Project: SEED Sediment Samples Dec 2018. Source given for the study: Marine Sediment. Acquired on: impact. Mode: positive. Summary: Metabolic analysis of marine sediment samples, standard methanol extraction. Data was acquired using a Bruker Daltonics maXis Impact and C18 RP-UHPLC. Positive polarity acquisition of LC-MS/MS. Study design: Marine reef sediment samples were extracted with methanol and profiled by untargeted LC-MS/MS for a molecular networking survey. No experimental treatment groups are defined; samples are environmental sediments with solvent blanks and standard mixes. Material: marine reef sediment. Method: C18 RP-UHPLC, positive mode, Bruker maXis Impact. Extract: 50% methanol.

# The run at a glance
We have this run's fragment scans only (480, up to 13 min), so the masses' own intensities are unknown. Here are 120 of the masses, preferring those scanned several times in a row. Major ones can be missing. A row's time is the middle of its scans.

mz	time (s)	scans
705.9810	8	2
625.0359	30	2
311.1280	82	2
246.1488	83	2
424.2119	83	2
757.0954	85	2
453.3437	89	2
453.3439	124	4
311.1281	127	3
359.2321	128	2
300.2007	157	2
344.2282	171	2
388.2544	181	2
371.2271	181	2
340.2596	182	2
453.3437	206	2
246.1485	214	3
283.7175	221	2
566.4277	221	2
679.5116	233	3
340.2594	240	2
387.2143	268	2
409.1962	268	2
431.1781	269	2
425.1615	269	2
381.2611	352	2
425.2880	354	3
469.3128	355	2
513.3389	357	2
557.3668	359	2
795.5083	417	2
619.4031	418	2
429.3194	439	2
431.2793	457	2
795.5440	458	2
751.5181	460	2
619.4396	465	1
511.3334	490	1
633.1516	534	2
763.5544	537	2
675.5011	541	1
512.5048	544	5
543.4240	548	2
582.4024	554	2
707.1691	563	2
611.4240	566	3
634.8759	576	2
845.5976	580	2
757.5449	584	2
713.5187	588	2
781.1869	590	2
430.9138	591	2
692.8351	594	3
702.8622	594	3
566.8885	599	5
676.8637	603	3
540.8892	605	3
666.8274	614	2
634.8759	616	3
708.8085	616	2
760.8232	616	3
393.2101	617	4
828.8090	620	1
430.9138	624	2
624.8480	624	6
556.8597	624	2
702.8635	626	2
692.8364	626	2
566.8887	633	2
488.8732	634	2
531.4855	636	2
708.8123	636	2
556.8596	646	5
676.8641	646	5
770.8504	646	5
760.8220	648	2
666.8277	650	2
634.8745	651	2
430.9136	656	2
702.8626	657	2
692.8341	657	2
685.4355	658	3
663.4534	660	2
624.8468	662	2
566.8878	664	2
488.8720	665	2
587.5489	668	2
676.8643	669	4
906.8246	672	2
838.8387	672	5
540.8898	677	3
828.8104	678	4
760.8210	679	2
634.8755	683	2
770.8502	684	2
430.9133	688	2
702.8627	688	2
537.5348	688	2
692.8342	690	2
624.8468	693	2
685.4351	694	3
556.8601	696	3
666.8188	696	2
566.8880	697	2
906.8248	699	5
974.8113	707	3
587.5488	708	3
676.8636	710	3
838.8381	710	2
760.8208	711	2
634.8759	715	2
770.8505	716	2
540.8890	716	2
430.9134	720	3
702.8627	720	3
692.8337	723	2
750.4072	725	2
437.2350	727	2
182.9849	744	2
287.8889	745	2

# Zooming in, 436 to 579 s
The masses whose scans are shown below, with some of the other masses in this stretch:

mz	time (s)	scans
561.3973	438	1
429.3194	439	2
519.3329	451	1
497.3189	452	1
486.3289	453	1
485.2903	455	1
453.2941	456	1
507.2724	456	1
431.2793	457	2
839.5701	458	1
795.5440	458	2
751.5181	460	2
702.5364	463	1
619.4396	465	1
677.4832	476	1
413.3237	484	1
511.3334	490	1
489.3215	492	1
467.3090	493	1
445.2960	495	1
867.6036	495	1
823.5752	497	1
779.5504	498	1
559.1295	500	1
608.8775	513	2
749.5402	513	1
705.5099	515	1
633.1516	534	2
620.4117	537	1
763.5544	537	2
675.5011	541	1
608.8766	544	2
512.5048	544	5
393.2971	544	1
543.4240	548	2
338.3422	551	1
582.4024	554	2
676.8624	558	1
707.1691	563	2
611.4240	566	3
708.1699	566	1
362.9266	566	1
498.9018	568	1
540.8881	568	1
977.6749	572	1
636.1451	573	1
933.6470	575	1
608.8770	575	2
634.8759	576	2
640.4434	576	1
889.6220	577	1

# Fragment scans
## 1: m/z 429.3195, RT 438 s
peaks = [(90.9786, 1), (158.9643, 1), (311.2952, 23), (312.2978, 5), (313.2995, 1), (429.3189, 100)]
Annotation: Ranked ion formulas (unconfirmed): C24H45O6+ 0.08.

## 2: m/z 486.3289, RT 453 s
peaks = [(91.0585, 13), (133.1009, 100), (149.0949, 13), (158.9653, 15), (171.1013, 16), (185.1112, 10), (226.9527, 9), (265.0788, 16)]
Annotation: No confident match or formula.

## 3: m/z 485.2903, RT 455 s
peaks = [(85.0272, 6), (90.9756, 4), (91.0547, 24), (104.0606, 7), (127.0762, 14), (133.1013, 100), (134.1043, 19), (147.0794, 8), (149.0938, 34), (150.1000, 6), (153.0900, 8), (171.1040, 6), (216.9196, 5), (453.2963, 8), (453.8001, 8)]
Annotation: [M+H]+ of C29H40O6; best candidate, uncertain: CCCc1ccc(C2OC(C(O)CO)C3OC(c4ccc(CCC)cc4)OC(CCC)C3O2)cc1. A better scan would help confirm this.
Possible structures for C29H40O6 [M+H]+ (probability): 56% CCCc1ccc(C2OC(C(O)CO)C3OC(c4ccc(CCC)cc4)OC(CCC)C3O2)cc1; 44% not listed
Peaks: 153.0900 C9H13O2+; 147.0794 C10H11O+; 133.1013 C10H13+; 91.0547 C7H7+

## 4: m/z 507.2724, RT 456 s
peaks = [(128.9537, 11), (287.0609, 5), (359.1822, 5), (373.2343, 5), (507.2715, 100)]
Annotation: Elutes with scan 3, and together they fit one molecule, C29H40O6, as [M+H]+ there and [M+Na]+ here. That would make the ion C29H40NaO6+.

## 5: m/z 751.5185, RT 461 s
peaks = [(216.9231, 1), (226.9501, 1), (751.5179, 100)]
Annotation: Ion formula C37H76NaO13+; adduct and structure open. Another ion of the same compound would help confirm this.

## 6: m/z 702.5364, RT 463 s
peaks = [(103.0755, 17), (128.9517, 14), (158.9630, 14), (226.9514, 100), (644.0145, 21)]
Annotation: Ion formula C35H76NO12+; adduct and structure open. A better scan would help confirm this. Much of the strong signal is not assigned to this ion.

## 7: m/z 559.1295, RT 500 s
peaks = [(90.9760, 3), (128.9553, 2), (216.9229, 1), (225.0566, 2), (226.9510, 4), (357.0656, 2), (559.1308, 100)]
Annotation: Reads as siloxane background ion. A better scan would help confirm this.

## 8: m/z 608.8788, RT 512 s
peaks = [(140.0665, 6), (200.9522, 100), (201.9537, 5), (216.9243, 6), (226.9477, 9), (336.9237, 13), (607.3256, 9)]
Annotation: Reads as inorganic or metal-containing ion.

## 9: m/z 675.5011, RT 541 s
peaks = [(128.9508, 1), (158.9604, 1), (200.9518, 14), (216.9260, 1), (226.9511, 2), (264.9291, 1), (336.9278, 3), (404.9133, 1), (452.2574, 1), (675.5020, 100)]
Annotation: Reads as inorganic or metal-containing ion.

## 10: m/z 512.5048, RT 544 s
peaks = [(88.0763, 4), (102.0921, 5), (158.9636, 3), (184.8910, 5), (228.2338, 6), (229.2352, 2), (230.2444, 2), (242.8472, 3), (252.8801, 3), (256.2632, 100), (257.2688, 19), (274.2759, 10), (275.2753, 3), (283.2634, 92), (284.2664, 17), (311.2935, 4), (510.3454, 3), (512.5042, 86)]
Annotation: Ion formula C32H66NO3+; adduct and structure open. A better scan would help confirm this.
Peaks: 512.5042 C32H66NO3+ (precursor); 311.2935 C20H39O2+; 283.2634 C18H35O2+; 256.2632 C16H34NO+; 102.0921 C5H12NO+

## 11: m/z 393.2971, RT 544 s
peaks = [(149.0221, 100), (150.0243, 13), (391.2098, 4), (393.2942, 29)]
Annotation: Ion formula C22H42NaO4+; adduct and structure open. A better scan would help confirm this.

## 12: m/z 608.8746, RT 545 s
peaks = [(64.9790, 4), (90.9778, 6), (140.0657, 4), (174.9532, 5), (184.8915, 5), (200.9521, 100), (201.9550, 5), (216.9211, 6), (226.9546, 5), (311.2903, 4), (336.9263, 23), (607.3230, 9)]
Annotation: Reads as inorganic or metal-containing ion.

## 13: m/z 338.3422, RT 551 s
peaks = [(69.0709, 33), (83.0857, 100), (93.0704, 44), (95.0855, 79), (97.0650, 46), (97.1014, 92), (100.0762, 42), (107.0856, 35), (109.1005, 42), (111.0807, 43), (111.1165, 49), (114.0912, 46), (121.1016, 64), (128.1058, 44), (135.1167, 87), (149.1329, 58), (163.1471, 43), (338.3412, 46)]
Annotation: Likely formula C22H43NO ([M+H]+, ion C22H44NO+). Class: Fatty Acyls.
Peaks: 338.3412 C22H44NO+ (precursor); 163.1471 C12H19+; 149.1329 C11H17+; 135.1167 C10H15+; 121.1016 C9H13+; 114.0912 C6H12NO+; 111.1165 C8H15+; 111.0807 C7H11O+; 109.1005 C8H13+; 107.0856 C8H11+; 100.0762 C5H10NO+; 97.1014 C7H13+; 97.0650 C6H9O+; 95.0855 C7H11+; 93.0704 C7H9+; 83.0857 C6H11+

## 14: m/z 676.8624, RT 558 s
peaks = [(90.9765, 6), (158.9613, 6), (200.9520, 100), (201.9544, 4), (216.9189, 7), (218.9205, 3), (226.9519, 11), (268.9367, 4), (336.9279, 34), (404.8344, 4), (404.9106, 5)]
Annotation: Reads as inorganic or metal-containing ion.

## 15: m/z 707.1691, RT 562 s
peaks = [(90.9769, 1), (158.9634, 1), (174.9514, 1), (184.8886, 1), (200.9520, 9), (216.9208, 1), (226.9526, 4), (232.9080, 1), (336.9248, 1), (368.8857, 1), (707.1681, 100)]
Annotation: Reads as siloxane background ion. A better scan would help confirm this.

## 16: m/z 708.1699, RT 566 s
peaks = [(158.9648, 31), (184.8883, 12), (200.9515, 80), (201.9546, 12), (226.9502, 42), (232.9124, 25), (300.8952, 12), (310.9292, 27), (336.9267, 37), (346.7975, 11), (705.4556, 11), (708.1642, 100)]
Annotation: Ranked ion formulas (unconfirmed): C34H39KNO9S2+ 0.10.

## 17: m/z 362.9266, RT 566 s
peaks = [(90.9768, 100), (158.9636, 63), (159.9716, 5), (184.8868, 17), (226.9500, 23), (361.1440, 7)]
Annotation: Reads as salt cluster ion.

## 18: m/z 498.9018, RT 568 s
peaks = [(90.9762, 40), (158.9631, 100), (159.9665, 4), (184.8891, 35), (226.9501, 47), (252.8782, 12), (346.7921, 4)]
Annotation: Reads as salt cluster ion.

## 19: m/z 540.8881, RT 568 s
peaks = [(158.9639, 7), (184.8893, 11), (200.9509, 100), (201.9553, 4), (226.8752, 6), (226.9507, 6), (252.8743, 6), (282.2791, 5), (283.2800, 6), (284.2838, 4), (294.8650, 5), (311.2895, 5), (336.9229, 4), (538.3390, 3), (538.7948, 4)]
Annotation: Reads as inorganic or metal-containing ion.

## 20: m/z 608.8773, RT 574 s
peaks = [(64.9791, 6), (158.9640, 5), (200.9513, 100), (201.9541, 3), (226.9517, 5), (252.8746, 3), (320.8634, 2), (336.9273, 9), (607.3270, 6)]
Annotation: Reads as inorganic or metal-containing ion.

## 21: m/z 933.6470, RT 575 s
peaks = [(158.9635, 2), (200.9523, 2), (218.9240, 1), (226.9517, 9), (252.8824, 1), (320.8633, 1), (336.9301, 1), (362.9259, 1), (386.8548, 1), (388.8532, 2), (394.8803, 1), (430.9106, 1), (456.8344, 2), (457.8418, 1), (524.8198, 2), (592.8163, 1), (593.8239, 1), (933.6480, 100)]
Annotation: Best ion formula, uncertain: C48H94NaO15+. Another ion of the same compound would help confirm this.

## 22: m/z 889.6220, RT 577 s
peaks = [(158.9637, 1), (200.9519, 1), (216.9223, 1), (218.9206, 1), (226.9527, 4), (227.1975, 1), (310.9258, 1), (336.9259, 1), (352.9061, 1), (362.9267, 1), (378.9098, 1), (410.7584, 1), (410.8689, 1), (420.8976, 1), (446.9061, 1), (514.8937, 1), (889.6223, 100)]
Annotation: Best ion formula, uncertain: C46H90NaO14+. A better scan would help confirm this.

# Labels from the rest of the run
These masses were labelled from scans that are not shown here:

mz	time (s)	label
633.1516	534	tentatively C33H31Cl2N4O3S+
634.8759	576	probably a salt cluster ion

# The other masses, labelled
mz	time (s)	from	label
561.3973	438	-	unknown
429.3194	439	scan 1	unknown
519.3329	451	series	probably an ethoxylated polymer, in a series 44.026 Da apart in neutral mass
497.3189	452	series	probably an ethoxylated polymer, in a series 44.026 Da apart in neutral mass
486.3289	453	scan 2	unknown
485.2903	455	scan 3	tentatively CCCc1ccc(C2OC(C(O)CO)C3OC(c4ccc(CCC)cc4)OC(CCC)C3O2)cc1, C29H40O6 [M+H]+
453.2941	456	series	probably an ethoxylated polymer, in a series 44.026 Da apart in neutral mass
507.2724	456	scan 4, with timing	probably [M+Na]+ of the molecule that gives 485.2903 (C29H40O6)
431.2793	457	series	probably an ethoxylated polymer, in a series 44.026 Da apart in neutral mass
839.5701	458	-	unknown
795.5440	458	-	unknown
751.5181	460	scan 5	probably C37H76NaO13+
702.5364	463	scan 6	probably C35H76NO12+ (the spectrum may be mixed)
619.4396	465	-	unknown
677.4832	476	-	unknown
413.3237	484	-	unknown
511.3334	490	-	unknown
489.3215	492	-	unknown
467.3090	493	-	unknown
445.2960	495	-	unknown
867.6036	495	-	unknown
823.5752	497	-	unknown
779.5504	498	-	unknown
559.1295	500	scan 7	probably a siloxane background ion
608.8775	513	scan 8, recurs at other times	probably an inorganic or metal-containing ion (perhaps background, or a peak's tail)
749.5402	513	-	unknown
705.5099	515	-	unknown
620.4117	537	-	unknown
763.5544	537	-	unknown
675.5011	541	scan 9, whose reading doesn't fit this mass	unknown
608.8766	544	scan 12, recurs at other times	probably an inorganic or metal-containing ion (perhaps background, or a peak's tail)
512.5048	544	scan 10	probably C32H66NO3+
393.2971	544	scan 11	probably C22H42NaO4+
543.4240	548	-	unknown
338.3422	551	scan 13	probably C22H43NO [M+H]+
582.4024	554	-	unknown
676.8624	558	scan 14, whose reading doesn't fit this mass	unknown
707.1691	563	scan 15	probably a siloxane background ion
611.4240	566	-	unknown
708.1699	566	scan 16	unknown
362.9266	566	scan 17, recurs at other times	probably a salt cluster ion (perhaps background, or a peak's tail)
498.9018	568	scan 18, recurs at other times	probably a salt cluster ion (perhaps background, or a peak's tail)
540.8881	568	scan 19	probably an inorganic or metal-containing ion
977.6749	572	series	probably an ethoxylated polymer, in a series 44.026 Da apart in neutral mass
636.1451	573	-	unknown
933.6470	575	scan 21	tentatively C48H94NaO15+, in a PEG-type series, so probably a contaminant
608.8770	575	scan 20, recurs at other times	probably an inorganic or metal-containing ion (perhaps background, or a peak's tail)
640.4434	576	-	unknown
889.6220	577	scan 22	tentatively C46H90NaO14+, in a PEG-type series, so probably a contaminant

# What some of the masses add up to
- At 455 s, 2 masses probably come from one molecule, tentatively CCCc1ccc(C2OC(C(O)CO)C3OC(c4ccc(CCC)cc4)OC(CCC)C3O2)cc1 (C29H40O6): 485.2903 [M+H]+ and 507.2724 [M+Na]+.